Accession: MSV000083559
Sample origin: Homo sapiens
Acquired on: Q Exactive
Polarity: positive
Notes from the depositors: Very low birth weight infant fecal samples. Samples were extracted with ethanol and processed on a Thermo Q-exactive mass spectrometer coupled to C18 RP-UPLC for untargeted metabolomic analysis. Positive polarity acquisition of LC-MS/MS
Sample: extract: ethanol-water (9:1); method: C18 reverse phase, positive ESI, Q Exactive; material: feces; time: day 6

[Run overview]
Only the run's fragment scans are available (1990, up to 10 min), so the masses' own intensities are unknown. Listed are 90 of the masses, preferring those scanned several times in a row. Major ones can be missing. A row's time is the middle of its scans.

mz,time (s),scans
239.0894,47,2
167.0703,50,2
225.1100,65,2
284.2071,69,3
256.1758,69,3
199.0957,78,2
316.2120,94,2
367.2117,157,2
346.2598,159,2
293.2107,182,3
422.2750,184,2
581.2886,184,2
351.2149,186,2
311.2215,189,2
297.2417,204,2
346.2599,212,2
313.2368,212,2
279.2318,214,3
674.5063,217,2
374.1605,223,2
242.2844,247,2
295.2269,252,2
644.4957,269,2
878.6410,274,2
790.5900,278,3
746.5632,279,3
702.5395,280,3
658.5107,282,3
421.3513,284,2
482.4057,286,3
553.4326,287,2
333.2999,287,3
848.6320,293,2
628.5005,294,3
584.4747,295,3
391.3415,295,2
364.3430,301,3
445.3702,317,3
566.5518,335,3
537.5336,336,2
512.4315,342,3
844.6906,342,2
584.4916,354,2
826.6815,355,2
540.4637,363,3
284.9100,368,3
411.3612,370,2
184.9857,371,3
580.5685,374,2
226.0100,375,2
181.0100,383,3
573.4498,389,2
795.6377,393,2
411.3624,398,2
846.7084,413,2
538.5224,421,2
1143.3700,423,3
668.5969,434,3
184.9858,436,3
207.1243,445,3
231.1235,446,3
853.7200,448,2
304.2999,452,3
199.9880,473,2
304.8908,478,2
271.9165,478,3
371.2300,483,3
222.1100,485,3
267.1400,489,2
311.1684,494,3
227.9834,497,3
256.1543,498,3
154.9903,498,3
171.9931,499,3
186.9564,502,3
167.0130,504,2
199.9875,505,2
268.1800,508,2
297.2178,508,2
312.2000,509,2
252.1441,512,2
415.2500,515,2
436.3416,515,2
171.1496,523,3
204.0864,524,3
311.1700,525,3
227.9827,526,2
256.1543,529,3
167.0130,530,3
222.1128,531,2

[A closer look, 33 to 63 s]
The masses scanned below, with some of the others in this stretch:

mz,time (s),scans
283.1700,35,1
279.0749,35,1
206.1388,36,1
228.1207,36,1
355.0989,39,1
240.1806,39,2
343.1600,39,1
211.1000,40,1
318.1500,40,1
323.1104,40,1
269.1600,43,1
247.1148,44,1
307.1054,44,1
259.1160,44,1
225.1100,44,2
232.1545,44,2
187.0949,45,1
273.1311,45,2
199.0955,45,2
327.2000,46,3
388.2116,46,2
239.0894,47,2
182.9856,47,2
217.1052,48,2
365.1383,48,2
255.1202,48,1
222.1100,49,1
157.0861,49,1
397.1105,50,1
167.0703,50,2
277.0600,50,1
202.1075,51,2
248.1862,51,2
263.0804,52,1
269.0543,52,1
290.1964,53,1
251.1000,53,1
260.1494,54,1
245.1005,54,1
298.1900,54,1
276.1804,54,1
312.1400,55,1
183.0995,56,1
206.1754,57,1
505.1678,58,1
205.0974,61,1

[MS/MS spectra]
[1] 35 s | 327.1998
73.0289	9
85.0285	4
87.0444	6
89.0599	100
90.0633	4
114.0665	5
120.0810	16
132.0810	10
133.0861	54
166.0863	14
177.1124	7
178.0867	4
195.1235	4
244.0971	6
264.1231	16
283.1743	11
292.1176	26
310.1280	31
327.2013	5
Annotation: Small ions: 120.0810 C8H10N+, 89.0599 C4H9O2+, 87.0444 C4H7O2+, 73.0289 C3H5O2+. Formula: undetermined. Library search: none.

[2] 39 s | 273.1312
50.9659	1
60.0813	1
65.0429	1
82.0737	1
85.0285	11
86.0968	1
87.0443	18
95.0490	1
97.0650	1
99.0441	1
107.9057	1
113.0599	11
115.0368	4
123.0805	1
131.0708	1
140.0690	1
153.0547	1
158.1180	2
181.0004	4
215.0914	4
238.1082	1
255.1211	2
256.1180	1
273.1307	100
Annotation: Tentative composition C11H22NaO6+. This ion alone may not settle the call. (p = 0.51).
Annotated peaks:
85.0285: C4H5O2+
87.0443: C4H7O2+
95.0490: C6H7O+
97.0650: C6H9O+
99.0441: C5H7O2+
113.0599: C6H9O2+
115.0368: C3H8NaO3+
123.0805: C8H11O+
131.0708: C6H11O3+
153.0547: C8H9O3+
255.1211: C11H20NaO5+
273.1307: C11H22NaO6+ precursor

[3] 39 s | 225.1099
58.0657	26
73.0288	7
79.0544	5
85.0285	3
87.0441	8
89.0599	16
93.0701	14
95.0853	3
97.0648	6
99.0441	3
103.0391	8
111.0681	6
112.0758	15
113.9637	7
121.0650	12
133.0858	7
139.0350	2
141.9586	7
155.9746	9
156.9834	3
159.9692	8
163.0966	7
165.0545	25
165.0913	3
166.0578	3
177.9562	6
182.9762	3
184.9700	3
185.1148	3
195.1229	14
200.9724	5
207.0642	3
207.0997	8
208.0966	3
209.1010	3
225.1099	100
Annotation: C10H18NaO4+; most likely C10H18O4 as [M+Na]+. No structure assigned.

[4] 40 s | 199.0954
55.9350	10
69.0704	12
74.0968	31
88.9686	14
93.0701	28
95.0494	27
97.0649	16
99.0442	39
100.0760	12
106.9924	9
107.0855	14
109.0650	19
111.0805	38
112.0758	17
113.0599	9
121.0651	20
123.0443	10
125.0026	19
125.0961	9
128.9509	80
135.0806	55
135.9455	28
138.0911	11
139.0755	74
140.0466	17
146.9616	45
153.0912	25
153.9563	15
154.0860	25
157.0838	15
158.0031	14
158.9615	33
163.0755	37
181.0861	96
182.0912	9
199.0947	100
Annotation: Precursor loses H2O to 181.0861, 2 H2O to 163.0755, C2H4O2 to 139.0755, CH2O2 + H2O to 135.0806. Small ions: 107.0855 C8H11+, 93.0701 C7H9+, 69.0704 C5H9+. Formula: undetermined. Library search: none.

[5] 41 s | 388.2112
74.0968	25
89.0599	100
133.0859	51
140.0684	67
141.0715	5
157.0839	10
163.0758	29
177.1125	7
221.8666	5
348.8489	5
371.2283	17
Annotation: Tentative composition C22H30NO5+. A better scan would help confirm this. (p = 0.76).
Annotated peaks:
74.0968: C4H12N+
163.0758: C10H11O2+

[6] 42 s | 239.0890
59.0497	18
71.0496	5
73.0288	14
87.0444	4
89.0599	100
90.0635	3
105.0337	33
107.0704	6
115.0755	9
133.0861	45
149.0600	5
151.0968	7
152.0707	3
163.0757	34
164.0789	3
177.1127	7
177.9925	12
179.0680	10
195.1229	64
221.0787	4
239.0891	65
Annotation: Tentative composition C10H16NaO5+. A better scan would help confirm this. (p = 0.70).
Annotated peaks:
59.0497: C3H7O+
71.0496: C4H7O+
73.0288: C3H5O2+
89.0599: C4H9O2+
105.0337: C7H5O+
107.0704: C4H11O3+
115.0755: C6H11O2+
133.0861: C6H13O3+
149.0600: C9H9O2+
151.0968: C6H15O4+
163.0757: C10H11O2+
179.0680: C8H12NaO3+
239.0891: C10H16NaO5+ precursor

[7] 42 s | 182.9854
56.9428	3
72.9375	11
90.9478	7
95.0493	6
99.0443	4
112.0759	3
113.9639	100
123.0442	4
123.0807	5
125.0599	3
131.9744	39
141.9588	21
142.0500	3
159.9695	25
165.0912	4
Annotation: Likely inorganic or metal-containing ion. (p = 0.80)

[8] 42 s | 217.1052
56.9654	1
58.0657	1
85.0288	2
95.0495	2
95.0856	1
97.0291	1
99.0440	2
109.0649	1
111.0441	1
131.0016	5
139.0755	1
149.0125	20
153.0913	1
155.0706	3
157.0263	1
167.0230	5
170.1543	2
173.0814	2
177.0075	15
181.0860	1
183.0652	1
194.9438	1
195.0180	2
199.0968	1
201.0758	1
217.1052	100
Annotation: Tentative composition C9H14N4NaO+. A better scan would help confirm this.

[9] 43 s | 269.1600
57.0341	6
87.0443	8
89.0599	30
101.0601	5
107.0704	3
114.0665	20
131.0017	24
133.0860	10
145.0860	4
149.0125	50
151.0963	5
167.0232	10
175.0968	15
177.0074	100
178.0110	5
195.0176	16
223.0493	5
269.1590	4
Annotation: C11H25O7+; most likely C11H24O7 as [M+H]+. No structure assigned. Much of the strong signal is not assigned to this ion.

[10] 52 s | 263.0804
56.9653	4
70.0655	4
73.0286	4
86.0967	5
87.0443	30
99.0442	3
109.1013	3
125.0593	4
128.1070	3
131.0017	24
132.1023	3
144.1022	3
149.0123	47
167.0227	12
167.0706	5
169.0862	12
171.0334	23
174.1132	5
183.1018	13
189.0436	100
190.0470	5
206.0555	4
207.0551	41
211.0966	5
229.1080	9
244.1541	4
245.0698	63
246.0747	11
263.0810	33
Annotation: Precursor loses H2O to 245.0698. Small ions: 87.0443 C4H7O2+, 86.0967 C5H12N+. Formula: undetermined. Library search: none.

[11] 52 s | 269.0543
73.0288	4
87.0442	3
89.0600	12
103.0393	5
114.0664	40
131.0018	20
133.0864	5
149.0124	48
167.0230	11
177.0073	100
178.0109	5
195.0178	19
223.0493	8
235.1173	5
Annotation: Likely metal adduct ion. (p = 0.77)

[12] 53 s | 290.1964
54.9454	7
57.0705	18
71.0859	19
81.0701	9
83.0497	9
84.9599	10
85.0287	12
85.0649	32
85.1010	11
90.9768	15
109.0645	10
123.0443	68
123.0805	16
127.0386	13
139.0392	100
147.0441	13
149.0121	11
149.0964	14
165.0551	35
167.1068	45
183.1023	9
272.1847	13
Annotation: Tentative composition C14H28NO5+. (p = 0.65).
Annotated peaks:
57.0705: C4H9+
71.0859: C5H11+
81.0701: C6H9+
83.0497: C5H7O+
85.0287: C4H5O2+
85.0649: C5H9O+
85.1010: C6H13+
109.0645: C7H9O+
123.0443: C7H7O2+
123.0805: C8H11O+
127.0386: C6H7O3+
139.0392: C7H7O3+
147.0441: C9H7O2+
149.0964: C10H13O+
272.1847: C14H26NO4+

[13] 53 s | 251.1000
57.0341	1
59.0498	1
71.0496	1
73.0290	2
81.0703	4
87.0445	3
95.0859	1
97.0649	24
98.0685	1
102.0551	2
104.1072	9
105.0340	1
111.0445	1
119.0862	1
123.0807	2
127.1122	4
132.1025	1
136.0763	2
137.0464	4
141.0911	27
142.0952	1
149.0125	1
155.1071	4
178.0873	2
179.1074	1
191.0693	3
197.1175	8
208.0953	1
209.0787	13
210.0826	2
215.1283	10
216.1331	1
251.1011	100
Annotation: C10H16N2NaO4+; most likely C10H16N2O4 as [M+Na]+. No structure assigned. This ion alone may not settle the call. (p = 0.70).
Annotated peaks:
59.0498: C3H7O+
73.0290: C3H5O2+
81.0703: C6H9+
87.0445: C4H7O2+
95.0859: C7H11+
97.0649: C6H9O+
102.0551: C4H8NO2+
104.1072: C5H14NO+
123.0807: C8H11O+
127.1122: C8H15O+
132.1025: C6H14NO2+
136.0763: C8H10NO+
137.0464: C7H7NO2+•
141.0911: C8H13O2+
155.1071: C9H15O2+
178.0873: C10H12NO2+
191.0693: C9H12NaO3+
209.0787: C9H14NaO4+
251.1011: C10H16N2NaO4+ precursor

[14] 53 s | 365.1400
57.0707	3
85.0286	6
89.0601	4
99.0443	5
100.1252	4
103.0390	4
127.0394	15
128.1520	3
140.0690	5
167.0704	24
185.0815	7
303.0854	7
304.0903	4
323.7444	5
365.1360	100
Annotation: Small ions: 103.0390 C4H7O3+, 89.0601 C4H9O2+, 85.0286 C4H5O2+, 57.0707 C4H9+. Formula: undetermined. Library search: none.

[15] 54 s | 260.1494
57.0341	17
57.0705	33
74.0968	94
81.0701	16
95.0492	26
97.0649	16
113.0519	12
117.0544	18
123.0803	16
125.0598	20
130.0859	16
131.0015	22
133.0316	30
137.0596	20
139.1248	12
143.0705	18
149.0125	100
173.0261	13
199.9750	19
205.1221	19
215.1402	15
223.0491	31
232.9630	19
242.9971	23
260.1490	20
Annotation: Tentative composition C12H22NO5+. A better scan would help confirm this.

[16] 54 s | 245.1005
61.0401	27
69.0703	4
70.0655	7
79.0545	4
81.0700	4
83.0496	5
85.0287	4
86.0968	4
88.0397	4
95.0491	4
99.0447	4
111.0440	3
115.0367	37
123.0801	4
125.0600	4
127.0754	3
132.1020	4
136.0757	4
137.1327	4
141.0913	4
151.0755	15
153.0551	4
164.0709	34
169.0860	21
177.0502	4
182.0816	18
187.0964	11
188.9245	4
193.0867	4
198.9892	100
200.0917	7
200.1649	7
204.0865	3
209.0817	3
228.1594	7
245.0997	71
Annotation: Tentative composition C9H18NaO6+. A better scan would help confirm this. Much of the strong signal is not assigned to this ion.

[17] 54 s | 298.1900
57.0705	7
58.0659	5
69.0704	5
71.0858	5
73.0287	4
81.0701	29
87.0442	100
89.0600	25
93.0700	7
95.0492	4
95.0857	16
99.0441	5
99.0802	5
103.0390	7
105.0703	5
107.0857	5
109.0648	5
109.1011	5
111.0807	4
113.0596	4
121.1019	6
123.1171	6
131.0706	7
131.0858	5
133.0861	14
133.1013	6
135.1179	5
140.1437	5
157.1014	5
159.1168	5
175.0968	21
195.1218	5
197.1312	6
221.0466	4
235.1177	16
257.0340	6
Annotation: Small ions: 159.1168 C12H15+, 157.1014 C12H13+, 135.1179 C10H15+, 133.1013 C10H13+, 123.1171 C9H15+, 121.1019 C9H13+, 107.0857 C8H11+, 105.0703 C8H9+, 95.0857 C7H11+, 93.0700 C7H9+, 89.0600 C4H9O2+, 87.0442 C4H7O2+, 81.0701 C6H9+, 69.0704 C5H9+, 58.0659 C3H8N+, 57.0705 C4H9+. Formula: undetermined. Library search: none.

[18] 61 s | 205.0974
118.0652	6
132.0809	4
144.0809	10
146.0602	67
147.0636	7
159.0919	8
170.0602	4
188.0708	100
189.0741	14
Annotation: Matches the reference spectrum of Tryptophan. Formula C11H12N2O2, ion [M+H]+, structure NC(Cc1c[nH]c2ccccc12)C(=O)O. The isomer O=C(O)CNCc1c[nH]c2ccccc12 fits about as well.
Annotated peaks:
118.0652: C8H8N+
132.0809: C9H10N+
144.0809: C10H10N+
146.0602: C9H8NO+
159.0919: C10H11N2+
170.0602: C11H8NO+
188.0708: C11H10NO2+

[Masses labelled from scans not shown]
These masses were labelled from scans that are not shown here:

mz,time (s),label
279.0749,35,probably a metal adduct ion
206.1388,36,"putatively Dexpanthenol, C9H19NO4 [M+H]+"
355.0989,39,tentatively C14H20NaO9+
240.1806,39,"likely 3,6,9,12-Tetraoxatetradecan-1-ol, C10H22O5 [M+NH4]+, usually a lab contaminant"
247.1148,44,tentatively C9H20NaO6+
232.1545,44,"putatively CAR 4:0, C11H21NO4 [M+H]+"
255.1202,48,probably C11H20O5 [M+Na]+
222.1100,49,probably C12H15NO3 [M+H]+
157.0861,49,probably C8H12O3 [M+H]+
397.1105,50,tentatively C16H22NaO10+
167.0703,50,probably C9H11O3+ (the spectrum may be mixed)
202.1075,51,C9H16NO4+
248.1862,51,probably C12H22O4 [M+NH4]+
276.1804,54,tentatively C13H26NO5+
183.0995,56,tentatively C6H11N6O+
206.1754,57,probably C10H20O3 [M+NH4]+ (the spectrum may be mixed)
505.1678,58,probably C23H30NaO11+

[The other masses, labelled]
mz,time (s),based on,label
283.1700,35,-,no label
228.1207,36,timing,probably [M+Na]+ of the molecule that gives 206.1388 (putatively Dexpanthenol)
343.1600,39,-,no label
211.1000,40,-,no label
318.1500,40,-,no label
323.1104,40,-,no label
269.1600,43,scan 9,probably C11H24O7 [M+H]+ (the spectrum may be mixed)
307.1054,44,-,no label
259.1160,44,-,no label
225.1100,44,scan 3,probably C10H18O4 [M+Na]+
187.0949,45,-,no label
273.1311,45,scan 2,tentatively C11H22NaO6+
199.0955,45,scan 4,no label
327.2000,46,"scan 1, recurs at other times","no label (perhaps background, or a peak's tail)"
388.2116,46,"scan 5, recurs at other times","tentatively C22H30NO5+ (perhaps background, or a peak's tail)"
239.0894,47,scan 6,tentatively C10H16NaO5+
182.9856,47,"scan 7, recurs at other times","probably an inorganic or metal-containing ion (perhaps background, or a peak's tail)"
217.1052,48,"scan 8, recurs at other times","tentatively C9H14N4NaO+ (perhaps background, or a peak's tail)"
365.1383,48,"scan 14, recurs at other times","no label (perhaps background, or a peak's tail)"
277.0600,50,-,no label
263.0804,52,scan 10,no label
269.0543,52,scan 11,probably a metal adduct ion
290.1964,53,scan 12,tentatively C14H28NO5+
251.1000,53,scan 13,probably C10H16N2O4 [M+Na]+
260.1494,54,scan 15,tentatively C12H22NO5+
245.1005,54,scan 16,tentatively C9H18NaO6+ (the spectrum may be mixed)
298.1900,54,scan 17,no label
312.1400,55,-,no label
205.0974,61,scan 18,"putatively Tryptophan or an isomer, C11H12N2O2 [M+H]+"

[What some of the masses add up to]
- At 36 s, 2 masses probably come from one molecule, putatively Dexpanthenol (C9H19NO4): 206.1388 [M+H]+ and 228.1207 [M+Na]+.